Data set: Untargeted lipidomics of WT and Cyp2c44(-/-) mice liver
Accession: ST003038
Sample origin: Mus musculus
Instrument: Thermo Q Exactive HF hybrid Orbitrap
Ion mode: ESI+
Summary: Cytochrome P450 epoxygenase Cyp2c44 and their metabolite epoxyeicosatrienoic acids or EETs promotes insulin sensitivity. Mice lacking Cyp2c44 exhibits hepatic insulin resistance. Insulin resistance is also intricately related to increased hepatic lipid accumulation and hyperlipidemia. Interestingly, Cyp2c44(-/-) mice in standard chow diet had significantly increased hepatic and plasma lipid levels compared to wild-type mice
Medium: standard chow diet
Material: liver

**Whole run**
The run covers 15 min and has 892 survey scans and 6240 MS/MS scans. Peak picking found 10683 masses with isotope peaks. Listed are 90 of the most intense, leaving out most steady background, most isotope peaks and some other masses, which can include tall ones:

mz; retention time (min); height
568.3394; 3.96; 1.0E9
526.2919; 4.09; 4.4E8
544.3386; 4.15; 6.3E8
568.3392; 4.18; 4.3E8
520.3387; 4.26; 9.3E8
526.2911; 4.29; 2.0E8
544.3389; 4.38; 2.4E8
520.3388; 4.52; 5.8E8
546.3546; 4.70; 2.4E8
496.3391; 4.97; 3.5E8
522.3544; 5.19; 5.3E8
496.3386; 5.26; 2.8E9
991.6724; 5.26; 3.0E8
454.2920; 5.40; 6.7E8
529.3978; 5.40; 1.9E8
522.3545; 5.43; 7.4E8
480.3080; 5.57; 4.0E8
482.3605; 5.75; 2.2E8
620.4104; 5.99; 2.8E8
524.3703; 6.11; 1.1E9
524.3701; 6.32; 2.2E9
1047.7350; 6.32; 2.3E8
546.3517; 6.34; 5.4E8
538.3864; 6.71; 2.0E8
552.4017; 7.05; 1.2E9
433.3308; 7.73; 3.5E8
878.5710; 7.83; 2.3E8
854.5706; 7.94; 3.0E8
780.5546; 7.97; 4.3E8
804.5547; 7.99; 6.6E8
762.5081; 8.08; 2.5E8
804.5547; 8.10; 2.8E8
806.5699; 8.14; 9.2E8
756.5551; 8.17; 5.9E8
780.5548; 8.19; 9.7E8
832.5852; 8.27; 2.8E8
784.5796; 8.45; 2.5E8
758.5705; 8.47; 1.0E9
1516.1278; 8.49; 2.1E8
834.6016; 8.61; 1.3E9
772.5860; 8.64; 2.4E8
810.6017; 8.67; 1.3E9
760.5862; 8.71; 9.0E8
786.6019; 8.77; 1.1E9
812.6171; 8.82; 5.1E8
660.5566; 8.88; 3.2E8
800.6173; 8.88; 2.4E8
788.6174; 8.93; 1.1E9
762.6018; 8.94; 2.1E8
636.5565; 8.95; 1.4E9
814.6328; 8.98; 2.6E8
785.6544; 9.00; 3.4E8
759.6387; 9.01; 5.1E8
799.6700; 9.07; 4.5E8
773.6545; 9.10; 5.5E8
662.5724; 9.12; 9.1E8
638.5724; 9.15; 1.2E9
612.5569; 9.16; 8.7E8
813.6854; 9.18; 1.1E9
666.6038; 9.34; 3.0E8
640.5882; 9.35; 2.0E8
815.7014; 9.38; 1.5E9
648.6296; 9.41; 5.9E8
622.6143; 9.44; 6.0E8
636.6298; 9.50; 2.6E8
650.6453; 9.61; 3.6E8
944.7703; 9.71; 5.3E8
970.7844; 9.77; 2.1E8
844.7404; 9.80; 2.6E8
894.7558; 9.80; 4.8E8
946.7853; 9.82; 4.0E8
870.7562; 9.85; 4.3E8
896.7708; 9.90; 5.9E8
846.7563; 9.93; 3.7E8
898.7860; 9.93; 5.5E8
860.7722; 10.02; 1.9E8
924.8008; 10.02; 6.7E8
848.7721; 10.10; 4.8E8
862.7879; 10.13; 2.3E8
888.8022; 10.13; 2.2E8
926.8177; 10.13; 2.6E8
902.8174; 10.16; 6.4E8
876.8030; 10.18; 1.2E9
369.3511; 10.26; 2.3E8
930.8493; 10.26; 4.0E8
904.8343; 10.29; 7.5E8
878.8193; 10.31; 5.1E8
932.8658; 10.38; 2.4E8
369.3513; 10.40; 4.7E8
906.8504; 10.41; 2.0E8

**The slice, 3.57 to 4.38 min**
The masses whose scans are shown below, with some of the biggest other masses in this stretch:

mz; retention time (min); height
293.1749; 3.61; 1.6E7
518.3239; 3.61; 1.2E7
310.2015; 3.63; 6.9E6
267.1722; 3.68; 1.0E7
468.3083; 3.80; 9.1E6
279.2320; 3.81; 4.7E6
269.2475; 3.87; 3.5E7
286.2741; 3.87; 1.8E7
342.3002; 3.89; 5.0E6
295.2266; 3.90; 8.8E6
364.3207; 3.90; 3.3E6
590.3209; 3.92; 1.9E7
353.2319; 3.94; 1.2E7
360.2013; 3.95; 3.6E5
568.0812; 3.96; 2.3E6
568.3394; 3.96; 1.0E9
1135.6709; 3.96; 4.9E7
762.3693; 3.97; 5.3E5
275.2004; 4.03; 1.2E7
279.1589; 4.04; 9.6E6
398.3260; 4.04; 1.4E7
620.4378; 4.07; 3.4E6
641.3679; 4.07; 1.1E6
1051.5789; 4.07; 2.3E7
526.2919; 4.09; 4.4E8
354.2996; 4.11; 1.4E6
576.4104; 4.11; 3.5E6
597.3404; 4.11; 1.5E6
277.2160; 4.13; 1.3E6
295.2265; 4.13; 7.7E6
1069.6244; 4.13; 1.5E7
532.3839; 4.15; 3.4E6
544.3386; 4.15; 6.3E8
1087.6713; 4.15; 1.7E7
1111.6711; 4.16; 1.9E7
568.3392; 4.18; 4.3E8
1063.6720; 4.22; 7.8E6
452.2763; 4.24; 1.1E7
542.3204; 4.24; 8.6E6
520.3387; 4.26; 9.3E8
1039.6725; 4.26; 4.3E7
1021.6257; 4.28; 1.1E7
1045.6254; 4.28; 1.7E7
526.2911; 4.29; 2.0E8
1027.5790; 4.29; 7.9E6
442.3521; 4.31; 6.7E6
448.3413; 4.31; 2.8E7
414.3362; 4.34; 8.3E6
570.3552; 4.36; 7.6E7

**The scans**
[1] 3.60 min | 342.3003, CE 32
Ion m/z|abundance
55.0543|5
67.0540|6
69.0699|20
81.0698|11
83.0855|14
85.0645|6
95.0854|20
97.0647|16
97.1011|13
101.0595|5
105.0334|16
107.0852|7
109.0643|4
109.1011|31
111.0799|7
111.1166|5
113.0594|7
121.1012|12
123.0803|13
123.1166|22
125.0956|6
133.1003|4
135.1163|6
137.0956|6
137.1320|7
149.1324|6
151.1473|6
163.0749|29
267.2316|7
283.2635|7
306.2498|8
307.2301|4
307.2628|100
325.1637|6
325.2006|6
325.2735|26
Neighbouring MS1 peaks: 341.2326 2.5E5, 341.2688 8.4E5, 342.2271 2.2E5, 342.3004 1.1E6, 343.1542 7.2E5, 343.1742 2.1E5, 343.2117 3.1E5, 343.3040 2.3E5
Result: Ion C20H40NO3+, likely [M+NH4]+ of C20H36O3; structure open.
Assigned peaks:
- 55.0543 C4H7+
- 67.0540 C5H7+
- 69.0699 C5H9+
- 81.0698 C6H9+
- 83.0855 C6H11+
- 85.0645 C5H9O+
- 95.0854 C7H11+
- 97.0647 C6H9O+
- 97.1011 C7H13+
- 101.0595 C5H9O2+
- 105.0334 C7H5O+
- 107.0852 C8H11+
- 109.0643 C7H9O+
- 109.1011 C8H13+
- 111.0799 C7H11O+
- 111.1166 C8H15+
- 113.0594 C6H9O2+
- 125.0956 C8H13O+
- 133.1003 C10H13+
- 135.1163 C10H15+
- 137.0956 C9H13O+
- 137.1320 C10H17+
- 149.1324 C11H17+
- 151.1473 C11H19+
- 267.2316 C17H31O2+
- 283.2635 C18H35O2+
- 307.2628 C20H35O2+
- 325.2735 C20H37O3+

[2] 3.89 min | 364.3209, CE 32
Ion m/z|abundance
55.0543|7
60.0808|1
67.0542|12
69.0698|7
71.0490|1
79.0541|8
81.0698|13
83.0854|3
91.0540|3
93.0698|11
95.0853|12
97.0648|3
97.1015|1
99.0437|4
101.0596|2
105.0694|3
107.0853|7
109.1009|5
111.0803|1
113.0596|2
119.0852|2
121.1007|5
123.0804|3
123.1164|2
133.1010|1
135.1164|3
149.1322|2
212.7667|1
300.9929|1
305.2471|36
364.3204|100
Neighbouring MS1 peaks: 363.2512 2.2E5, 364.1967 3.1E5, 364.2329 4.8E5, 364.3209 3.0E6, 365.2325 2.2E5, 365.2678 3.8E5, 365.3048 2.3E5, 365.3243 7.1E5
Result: Ion C23H42NO2+, likely [M]+ of C23H42NO2; structure open. Class: Organonitrogen compounds.
Assigned peaks:
- 55.0543 C4H7+
- 67.0542 C5H7+
- 69.0698 C5H9+
- 79.0541 C6H7+
- 81.0698 C6H9+
- 83.0854 C6H11+
- 91.0540 C7H7+
- 93.0698 C7H9+
- 95.0853 C7H11+
- 97.0648 C6H9O+
- 99.0437 C5H7O2+
- 101.0596 C5H9O2+
- 105.0694 C8H9+
- 107.0853 C8H11+
- 109.1009 C8H13+
- 113.0596 C6H9O2+
- 119.0852 C9H11+
- 135.1164 C10H15+
- 149.1322 C11H17+
- 305.2471 C20H33O2+
- 364.3204 C23H42NO2+ (precursor)

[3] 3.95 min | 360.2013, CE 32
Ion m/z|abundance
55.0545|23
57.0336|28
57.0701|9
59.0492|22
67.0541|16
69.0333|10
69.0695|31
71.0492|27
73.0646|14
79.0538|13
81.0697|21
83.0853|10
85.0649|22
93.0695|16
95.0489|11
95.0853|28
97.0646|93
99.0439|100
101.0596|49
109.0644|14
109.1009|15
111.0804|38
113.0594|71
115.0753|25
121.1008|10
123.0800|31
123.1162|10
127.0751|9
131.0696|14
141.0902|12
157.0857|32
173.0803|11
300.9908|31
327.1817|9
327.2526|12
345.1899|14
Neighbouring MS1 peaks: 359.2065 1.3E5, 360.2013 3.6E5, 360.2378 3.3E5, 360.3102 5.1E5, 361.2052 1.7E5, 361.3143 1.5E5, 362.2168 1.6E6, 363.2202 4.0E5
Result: Small ions: 109.1009 C8H13+, 95.0853 C7H11+, 93.0695 C7H9+, 85.0649 C5H9O+, 83.0853 C6H11+, 81.0697 C6H9+, 79.0538 C6H7+, 69.0695 C5H9+, 67.0541 C5H7+, 59.0492 C3H7O+, 57.0701 C4H9+, 57.0336 C3H5O+, 55.0545 C4H7+. Formula: undetermined. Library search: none. The spectrum may be mixed.

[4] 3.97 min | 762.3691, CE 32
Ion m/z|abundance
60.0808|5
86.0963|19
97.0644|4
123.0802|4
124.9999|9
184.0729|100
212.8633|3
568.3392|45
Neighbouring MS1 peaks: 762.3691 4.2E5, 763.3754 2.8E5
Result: Small ions: 86.0963 C5H12N+, 60.0808 C3H10N+. Formula: undetermined. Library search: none.

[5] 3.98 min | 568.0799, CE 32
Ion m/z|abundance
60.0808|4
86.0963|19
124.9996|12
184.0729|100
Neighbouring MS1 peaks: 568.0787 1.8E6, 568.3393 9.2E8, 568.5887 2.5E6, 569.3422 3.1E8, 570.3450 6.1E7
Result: Small ions: 86.0963 C5H12N+. Ranked ion formulas (unconfirmed): C32H19KNO7+ 0.09. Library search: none. The spectrum may be mixed.

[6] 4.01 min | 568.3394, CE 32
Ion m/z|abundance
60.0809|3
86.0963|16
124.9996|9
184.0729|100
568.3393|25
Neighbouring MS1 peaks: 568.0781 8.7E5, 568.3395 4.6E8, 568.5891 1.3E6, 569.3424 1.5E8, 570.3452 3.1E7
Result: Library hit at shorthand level: LPC 22:6 | C30H50NO7P | [M+H]+. Compound class: lysophosphatidylcholine.
Assigned peaks:
- 86.0963 C5H12N+
- 124.9996 C2H6O4P+
- 184.0729 C5H15NO4P+
- 568.3393 C30H51NO7P+ (precursor)

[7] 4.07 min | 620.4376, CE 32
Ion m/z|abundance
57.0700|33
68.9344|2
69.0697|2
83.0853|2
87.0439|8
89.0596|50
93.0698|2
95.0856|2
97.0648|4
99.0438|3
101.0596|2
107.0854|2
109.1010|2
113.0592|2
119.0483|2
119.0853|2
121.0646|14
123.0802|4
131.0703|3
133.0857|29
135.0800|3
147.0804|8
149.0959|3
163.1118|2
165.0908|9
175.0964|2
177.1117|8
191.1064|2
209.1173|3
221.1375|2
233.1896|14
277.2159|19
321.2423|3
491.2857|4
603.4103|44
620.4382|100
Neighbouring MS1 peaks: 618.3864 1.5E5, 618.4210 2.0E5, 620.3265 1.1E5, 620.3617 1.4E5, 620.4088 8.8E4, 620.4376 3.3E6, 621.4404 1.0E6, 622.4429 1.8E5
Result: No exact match. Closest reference: Nonoxynol-9, CCCCCCCCCc1ccc(OCCOCCOCCOCCOCCOCCOCCOCCOCCO)cc1 ([M+NH4]+ 634.4525), shifted by -14.0157 (-CH2). So [M+NH4]+ of C32H58O10. Likely change: one CH2 fewer (demethylated form or lower homolog). The formula is firmer than the structure.
Assigned peaks:
- 57.0700 C4H9+
- 87.0439 C4H7O2+
- 89.0596 C4H9O2+
- 93.0698 C7H9+
- 119.0483 C8H7O+
- 119.0853 C9H11+
- 121.0646 C8H9O+
- 131.0703 C6H11O3+
- 133.0857 C6H13O3+
- 135.0800 C9H11O+
- 147.0804 C10H11O+
- 149.0959 C10H13O+
- 163.1118 C11H15O+
- 165.0908 C10H13O2+
- 175.0964 C8H15O4+
- 177.1117 C8H17O4+
- 191.1064 C12H15O2+
- 209.1173 C12H17O3+
- 221.1375 C10H21O5+
- 233.1896 C16H25O+
- 277.2159 C18H29O2+
- 321.2423 C20H33O3+
- 491.2857 C24H43O10+
- 603.4103 C32H59O10+
- 620.4382 C32H62NO10+ (precursor)

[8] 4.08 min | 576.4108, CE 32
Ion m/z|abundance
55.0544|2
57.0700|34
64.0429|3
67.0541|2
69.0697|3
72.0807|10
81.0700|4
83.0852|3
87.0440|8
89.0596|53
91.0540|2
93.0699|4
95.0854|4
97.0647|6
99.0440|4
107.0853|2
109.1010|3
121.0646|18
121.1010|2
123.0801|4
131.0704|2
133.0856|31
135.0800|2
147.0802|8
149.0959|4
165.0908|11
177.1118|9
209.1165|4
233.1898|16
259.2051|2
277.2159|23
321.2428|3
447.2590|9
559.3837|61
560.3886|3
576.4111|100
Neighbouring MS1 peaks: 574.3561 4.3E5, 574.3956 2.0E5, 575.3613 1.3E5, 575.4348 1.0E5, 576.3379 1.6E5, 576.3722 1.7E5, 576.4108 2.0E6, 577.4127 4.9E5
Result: [M+NH4]+ of C30H54O9; best candidate, uncertain: Anapoe-X-114, CC(C)(C)CC(C)(C)c1ccc(OCCOCCOCCOCCOCCOCCOCCOCCO)cc1.
Structure candidates for C30H54O9 [M+NH4]+, most likely first:
- 52% Anapoe-X-114, CC(C)(C)CC(C)(C)c1ccc(OCCOCCOCCOCCOCCOCCOCCOCCO)cc1
- 11% CCCCCCCCc1ccc(OCCOCCOCCOCCOCCOCCOCCOCCO)cc1
- 37% other
Assigned peaks:
- 55.0544 C4H7+
- 57.0700 C4H9+
- 69.0697 C5H9+
- 81.0700 C6H9+
- 83.0852 C6H11+
- 87.0440 C4H7O2+
- 89.0596 C4H9O2+
- 93.0699 C7H9+
- 95.0854 C7H11+
- 97.0647 C6H9O+
- 99.0440 C5H7O2+
- 109.1010 C8H13+
- 121.0646 C8H9O+
- 133.0856 C6H13O3+
- 147.0802 C10H11O+
- 149.0959 C10H13O+
- 165.0908 C10H13O2+
- 177.1118 C8H17O4+
- 209.1165 C12H17O3+
- 233.1898 C16H25O+
- 277.2159 C18H29O2+
- 447.2590 C22H39O9+
- 559.3837 C30H55O9+
- 576.4111 C30H58NO9+ (precursor)

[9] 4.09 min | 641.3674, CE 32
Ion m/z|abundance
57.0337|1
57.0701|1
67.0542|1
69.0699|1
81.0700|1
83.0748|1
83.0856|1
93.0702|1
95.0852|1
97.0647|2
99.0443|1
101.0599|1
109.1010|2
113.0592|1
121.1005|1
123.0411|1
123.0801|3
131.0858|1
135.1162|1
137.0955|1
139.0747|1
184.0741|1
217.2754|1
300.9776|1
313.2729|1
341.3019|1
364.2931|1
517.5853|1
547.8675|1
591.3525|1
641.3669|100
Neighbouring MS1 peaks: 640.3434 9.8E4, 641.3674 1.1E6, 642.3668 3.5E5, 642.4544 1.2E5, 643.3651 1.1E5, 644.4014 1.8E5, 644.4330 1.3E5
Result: Elutes with scan 7, and together they fit one molecule, C32H58O10, as [M+NH4]+ there and [M+K]+ here. Going by this scan only: Small ions: 135.1162 C10H15+, 131.0858 C10H11+, 109.1010 C8H13+, 101.0599 C5H9O2+, 99.0443 C5H7O2+, 95.0852 C7H11+, 93.0702 C7H9+, 83.0856 C6H11+, 81.0700 C6H9+, 69.0699 C5H9+, 67.0542 C5H7+, 57.0701 C4H9+, 57.0337 C3H5O+. Formula: undetermined. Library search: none.

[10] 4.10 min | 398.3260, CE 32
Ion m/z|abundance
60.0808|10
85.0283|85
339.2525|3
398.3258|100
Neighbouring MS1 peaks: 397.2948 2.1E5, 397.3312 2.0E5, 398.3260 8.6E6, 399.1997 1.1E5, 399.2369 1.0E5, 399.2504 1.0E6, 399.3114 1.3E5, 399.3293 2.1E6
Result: Composition C23H44NO4+; not identified further. Class: Fatty Acyls.
Assigned peaks:
- 60.0808 C3H10N+
- 85.0283 C4H5O2+
- 398.3258 C23H44NO4+ (precursor)

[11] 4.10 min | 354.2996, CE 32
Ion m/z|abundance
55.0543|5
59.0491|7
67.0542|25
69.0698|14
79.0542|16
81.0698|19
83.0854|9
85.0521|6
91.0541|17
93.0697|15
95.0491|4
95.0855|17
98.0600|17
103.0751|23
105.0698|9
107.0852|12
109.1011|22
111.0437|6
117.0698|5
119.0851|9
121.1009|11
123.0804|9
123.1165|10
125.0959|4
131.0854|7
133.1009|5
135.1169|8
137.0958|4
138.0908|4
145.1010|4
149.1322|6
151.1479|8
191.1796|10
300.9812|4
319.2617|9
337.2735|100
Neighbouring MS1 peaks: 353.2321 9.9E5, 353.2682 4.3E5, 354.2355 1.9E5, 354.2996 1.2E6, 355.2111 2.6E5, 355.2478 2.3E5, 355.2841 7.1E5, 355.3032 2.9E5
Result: Composition C21H40NO3+; not identified further.
Assigned peaks:
- 55.0543 C4H7+
- 59.0491 C3H7O+
- 67.0542 C5H7+
- 69.0698 C5H9+
- 79.0542 C6H7+
- 81.0698 C6H9+
- 83.0854 C6H11+
- 91.0541 C7H7+
- 93.0697 C7H9+
- 95.0491 C6H7O+
- 95.0855 C7H11+
- 103.0751 C5H11O2+
- 105.0698 C8H9+
- 107.0852 C8H11+
- 109.1011 C8H13+
- 111.0437 C6H7O2+
- 117.0698 C9H9+
- 119.0851 C9H11+
- 125.0959 C8H13O+
- 131.0854 C10H11+
- 133.1009 C10H13+
- 135.1169 C10H15+
- 137.0958 C9H13O+
- 145.1010 C11H13+
- 149.1322 C11H17+
- 151.1479 C11H19+
- 191.1796 C14H23+
- 319.2617 C21H35O2+
- 337.2735 C21H37O3+

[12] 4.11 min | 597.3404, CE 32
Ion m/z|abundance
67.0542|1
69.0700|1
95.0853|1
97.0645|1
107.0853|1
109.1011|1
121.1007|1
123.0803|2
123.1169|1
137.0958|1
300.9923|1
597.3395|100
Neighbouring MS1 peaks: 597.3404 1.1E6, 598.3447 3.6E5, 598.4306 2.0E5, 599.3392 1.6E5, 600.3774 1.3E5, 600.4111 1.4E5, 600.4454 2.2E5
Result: Comes out with scan 8, and together they fit one molecule, C30H54O9, as [M+NH4]+ there and [M+K]+ here. [M+K]+ of C30H54O9; best candidate, uncertain: Anapoe-X-114, CC(C)(C)CC(C)(C)c1ccc(OCCOCCOCCOCCOCCOCCOCCOCCO)cc1. Another ion of the same compound would help confirm this.
Assigned peaks:
- 67.0542 C5H7+
- 69.0700 C5H9+
- 95.0853 C7H11+
- 97.0645 C6H9O+
- 107.0853 C8H11+
- 109.1011 C8H13+
- 137.0958 C9H13O+
- 597.3395 C30H54KO9+ (precursor)

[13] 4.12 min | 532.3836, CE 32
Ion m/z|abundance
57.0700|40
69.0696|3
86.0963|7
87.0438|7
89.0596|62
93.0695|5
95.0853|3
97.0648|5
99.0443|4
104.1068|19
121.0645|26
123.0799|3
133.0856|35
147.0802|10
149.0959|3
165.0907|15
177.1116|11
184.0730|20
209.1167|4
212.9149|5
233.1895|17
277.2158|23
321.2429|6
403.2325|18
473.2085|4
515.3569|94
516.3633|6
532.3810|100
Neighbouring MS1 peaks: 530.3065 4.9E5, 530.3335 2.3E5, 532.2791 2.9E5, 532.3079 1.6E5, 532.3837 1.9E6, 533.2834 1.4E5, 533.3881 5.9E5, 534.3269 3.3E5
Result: Composition C28H54NO8+; not identified further. Class: Benzene and substituted derivatives.
Assigned peaks:
- 57.0700 C4H9+
- 87.0438 C4H7O2+
- 93.0695 C7H9+
- 97.0648 C6H9O+
- 99.0443 C5H7O2+
- 121.0645 C8H9O+
- 147.0802 C10H11O+
- 165.0907 C10H13O2+
- 209.1167 C12H17O3+
- 233.1895 C16H25O+
- 277.2158 C18H29O2+
- 403.2325 C20H35O8+
- 515.3569 C28H51O8+
- 532.3810 C28H54NO8+ (precursor)

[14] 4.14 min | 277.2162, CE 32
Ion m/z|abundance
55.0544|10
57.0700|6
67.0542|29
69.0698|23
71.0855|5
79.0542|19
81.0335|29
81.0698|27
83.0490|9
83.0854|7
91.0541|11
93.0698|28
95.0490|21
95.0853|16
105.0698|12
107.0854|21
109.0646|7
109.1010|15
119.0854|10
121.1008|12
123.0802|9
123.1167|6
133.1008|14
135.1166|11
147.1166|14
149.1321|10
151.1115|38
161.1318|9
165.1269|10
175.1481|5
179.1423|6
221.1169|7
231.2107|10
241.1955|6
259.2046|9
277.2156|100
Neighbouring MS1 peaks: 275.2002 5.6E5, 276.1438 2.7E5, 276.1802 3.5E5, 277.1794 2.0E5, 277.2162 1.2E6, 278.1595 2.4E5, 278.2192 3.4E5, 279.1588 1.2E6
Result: Elutes with scan 8, whose fragments include this mass, so it may be a piece broken off in the ion source. Going by this scan only: Composition C18H29O2+; not identified further. Possibly formed in the source.
Assigned peaks:
- 55.0544 C4H7+
- 57.0700 C4H9+
- 67.0542 C5H7+
- 69.0698 C5H9+
- 71.0855 C5H11+
- 79.0542 C6H7+
- 81.0335 C5H5O+
- 81.0698 C6H9+
- 83.0490 C5H7O+
- 83.0854 C6H11+
- 91.0541 C7H7+
- 93.0698 C7H9+
- 95.0490 C6H7O+
- 95.0853 C7H11+
- 105.0698 C8H9+
- 107.0854 C8H11+
- 109.0646 C7H9O+
- 109.1010 C8H13+
- 119.0854 C9H11+
- 133.1008 C10H13+
- 135.1166 C10H15+
- 147.1166 C11H15+
- 149.1321 C11H17+
- 151.1115 C10H15O+
- 161.1318 C12H17+
- 165.1269 C11H17O+
- 175.1481 C13H19+
- 179.1423 C12H19O+
- 231.2107 C17H27+
- 241.1955 C18H25+
- 259.2046 C18H27O+
- 277.2156 C18H29O2+ (precursor)

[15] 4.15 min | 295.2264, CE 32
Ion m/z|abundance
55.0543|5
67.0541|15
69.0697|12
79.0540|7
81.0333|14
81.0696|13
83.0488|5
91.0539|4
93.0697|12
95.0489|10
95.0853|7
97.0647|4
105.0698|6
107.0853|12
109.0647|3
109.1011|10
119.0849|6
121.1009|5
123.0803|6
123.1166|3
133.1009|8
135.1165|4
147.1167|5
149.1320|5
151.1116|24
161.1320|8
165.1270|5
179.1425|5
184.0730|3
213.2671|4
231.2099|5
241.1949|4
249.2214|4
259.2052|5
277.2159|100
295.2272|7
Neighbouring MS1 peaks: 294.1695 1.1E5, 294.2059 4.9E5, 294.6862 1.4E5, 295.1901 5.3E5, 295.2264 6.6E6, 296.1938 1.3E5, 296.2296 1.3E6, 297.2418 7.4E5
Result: A weak lead: FA 18:3;O, C18H30O3, [M+H]+.
Assigned peaks:
- 55.0543 C4H7+
- 67.0541 C5H7+
- 69.0697 C5H9+
- 79.0540 C6H7+
- 81.0333 C5H5O+
- 81.0696 C6H9+
- 83.0488 C5H7O+
- 91.0539 C7H7+
- 93.0697 C7H9+
- 95.0489 C6H7O+
- 95.0853 C7H11+
- 105.0698 C8H9+
- 107.0853 C8H11+
- 109.1011 C8H13+
- 119.0849 C9H11+
- 133.1009 C10H13+
- 147.1167 C11H15+
- 149.1320 C11H17+
- 151.1116 C10H15O+
- 161.1320 C12H17+
- 165.1270 C11H17O+
- 179.1425 C12H19O+
- 231.2099 C17H27+
- 259.2052 C18H27O+
- 277.2159 C18H29O2+
- 295.2272 C18H31O3+ (precursor)

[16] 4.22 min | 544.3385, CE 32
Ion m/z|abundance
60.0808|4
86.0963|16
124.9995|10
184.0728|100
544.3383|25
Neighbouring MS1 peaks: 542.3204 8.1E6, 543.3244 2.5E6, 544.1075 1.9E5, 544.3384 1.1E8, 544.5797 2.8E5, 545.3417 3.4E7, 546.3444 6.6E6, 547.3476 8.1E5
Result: A weak lead: LPC 20:4, C28H50NO7P, [M+H]+.
Assigned peaks:
- 86.0963 C5H12N+
- 124.9995 C2H6O4P+
- 184.0728 C5H15NO4P+
- 544.3383 C28H51NO7P+ (precursor)

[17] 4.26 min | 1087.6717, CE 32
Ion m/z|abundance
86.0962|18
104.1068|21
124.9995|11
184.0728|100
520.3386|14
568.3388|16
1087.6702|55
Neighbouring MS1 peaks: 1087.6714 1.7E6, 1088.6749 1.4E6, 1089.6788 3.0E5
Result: Appears at about the same time as scan 16, and together they fit one molecule, C28H50NO7P, as [M+H]+ there and [2M+H]+ here. The ion is then C56H101N2O14P2+.
Assigned peaks:
- 86.0962 C5H12N+
- 104.1068 C5H14NO+
- 124.9995 C2H6O4P+
- 184.0728 C5H15NO4P+
- 1087.6702 C56H101N2O14P2+ (precursor)

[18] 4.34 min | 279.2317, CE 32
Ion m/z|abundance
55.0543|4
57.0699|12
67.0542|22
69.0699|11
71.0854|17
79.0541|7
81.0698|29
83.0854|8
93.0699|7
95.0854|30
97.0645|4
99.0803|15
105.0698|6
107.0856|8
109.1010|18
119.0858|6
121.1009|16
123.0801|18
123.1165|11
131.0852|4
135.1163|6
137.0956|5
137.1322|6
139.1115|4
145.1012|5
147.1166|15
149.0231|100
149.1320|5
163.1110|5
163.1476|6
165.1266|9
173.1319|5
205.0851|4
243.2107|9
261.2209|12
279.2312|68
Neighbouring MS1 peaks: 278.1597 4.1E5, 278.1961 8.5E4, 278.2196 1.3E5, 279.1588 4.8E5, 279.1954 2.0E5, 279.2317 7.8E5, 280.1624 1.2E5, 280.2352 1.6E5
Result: Composition C18H31O2+; not identified further. Class: Fatty Acyls.
Assigned peaks:
- 55.0543 C4H7+
- 57.0699 C4H9+
- 67.0542 C5H7+
- 69.0699 C5H9+
- 71.0854 C5H11+
- 79.0541 C6H7+
- 81.0698 C6H9+
- 83.0854 C6H11+
- 93.0699 C7H9+
- 95.0854 C7H11+
- 97.0645 C6H9O+
- 99.0803 C6H11O+
- 105.0698 C8H9+
- 107.0856 C8H11+
- 109.1010 C8H13+
- 119.0858 C9H11+
- 135.1163 C10H15+
- 137.0956 C9H13O+
- 137.1322 C10H17+
- 139.1115 C9H15O+
- 145.1012 C11H13+
- 147.1166 C11H15+
- 149.1320 C11H17+
- 163.1110 C11H15O+
- 163.1476 C12H19+
- 165.1266 C11H17O+
- 243.2107 C18H27+
- 261.2209 C18H29O+
- 279.2312 C18H31O2+ (precursor)

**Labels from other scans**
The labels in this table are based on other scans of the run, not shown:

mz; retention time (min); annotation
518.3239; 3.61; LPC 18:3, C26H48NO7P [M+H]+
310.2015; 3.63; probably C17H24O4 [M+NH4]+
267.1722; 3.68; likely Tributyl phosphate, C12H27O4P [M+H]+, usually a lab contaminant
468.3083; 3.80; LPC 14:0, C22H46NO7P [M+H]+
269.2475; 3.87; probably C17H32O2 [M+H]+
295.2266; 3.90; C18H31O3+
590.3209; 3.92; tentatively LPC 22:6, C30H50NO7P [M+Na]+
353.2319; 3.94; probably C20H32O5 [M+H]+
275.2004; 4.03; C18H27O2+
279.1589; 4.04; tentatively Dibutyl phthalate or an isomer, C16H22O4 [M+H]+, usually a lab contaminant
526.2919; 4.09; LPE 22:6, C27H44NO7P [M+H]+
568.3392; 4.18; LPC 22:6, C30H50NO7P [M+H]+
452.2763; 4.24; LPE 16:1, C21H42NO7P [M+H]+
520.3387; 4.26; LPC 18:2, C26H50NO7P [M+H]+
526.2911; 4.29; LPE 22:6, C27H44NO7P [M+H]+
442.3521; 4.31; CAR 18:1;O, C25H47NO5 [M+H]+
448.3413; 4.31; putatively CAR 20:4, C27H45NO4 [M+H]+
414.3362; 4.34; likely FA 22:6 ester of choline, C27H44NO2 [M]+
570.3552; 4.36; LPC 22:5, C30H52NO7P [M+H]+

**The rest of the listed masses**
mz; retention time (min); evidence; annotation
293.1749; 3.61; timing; probably [M+H]+ of the molecule that gives 310.2015 (C17H24O4)
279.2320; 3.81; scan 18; C18H31O2+
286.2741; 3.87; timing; probably [M+NH4]+ of the molecule that gives 269.2475 (C17H32O2)
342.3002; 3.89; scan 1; probably C20H36O3 [M+NH4]+
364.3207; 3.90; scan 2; probably C23H42NO2 [M]+
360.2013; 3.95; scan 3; no label
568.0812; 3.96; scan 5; no label
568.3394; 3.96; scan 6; putatively LPC 22:6, C30H50NO7P [M+H]+
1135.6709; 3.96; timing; probably [2M+H]+ of the molecule that gives 568.3394 (putatively LPC 22:6)
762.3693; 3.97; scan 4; no label
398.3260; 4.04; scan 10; C23H44NO4+
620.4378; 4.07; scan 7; probably C32H58O10 [M+NH4]+
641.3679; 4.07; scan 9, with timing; probably [M+K]+ of the molecule that gives 620.4378 (C32H58O10)
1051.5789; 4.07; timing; probably [2M+H]+ of the molecule that gives 526.2919 (LPE 22:6)
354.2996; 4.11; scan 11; C21H40NO3+
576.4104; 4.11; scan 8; tentatively Anapoe-X-114, C30H54O9 [M+NH4]+, usually a lab contaminant
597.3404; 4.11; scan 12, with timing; probably [M+K]+ of the molecule that gives 576.4104 (tentatively Anapoe-X-114), usually a lab contaminant
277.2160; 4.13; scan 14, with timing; probably [M+H-H2O]+ of the molecule that gives 295.2265 (tentatively FA 18:3;O)
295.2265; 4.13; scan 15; tentatively FA 18:3;O, C18H30O3 [M+H]+
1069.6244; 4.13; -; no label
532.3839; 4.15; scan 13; C28H54NO8+
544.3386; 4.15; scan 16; tentatively LPC 20:4, C28H50NO7P [M+H]+
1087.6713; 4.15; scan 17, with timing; probably [2M+H]+ of the molecule that gives 544.3386 (tentatively LPC 20:4)
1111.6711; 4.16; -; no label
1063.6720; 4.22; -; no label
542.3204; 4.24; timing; probably [M+Na]+ of the molecule that gives 520.3387 (LPC 18:2)
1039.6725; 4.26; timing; probably [2M+H]+ of the molecule that gives 520.3387 (LPC 18:2)
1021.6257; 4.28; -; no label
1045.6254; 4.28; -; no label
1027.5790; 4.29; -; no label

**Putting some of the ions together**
- At 3.63 min, 2 masses probably come from one molecule, C17H24O4: 310.2015 [M+NH4]+ and 293.1749 [M+H]+.
- At 3.87 min, 2 masses probably come from one molecule, C17H32O2: 269.2475 [M+H]+ and 286.2741 [M+NH4]+.
- At 3.96 min, 2 masses probably come from one molecule, putatively LPC 22:6 (C30H50NO7P): 568.3394 [M+H]+ and 1135.6709 [2M+H]+.
- At 4.07 min, 2 masses probably come from one molecule, C32H58O10: 620.4378 [M+NH4]+ and 641.3679 [M+K]+.
- At 4.09 min, 2 masses probably come from one molecule, LPE 22:6 (C27H44NO7P): 526.2919 [M+H]+ and 1051.5789 [2M+H]+.
- At 4.11 min, 2 masses probably come from one molecule, tentatively Anapoe-X-114 (C30H54O9), usually a lab contaminant: 576.4104 [M+NH4]+ and 597.3404 [M+K]+.
- At 4.13 min, 2 masses probably come from one molecule, tentatively FA 18:3;O (C18H30O3): 295.2265 [M+H]+ and 277.2160 [M+H-H2O]+.
- At 4.15 min, 2 masses probably come from one molecule, tentatively LPC 20:4 (C28H50NO7P): 544.3386 [M+H]+ and 1087.6713 [2M+H]+.
- At 4.26 min, 3 masses probably come from one molecule, LPC 18:2 (C26H50NO7P): 520.3387 [M+H]+, 542.3204 [M+Na]+ and 1039.6725 [2M+H]+.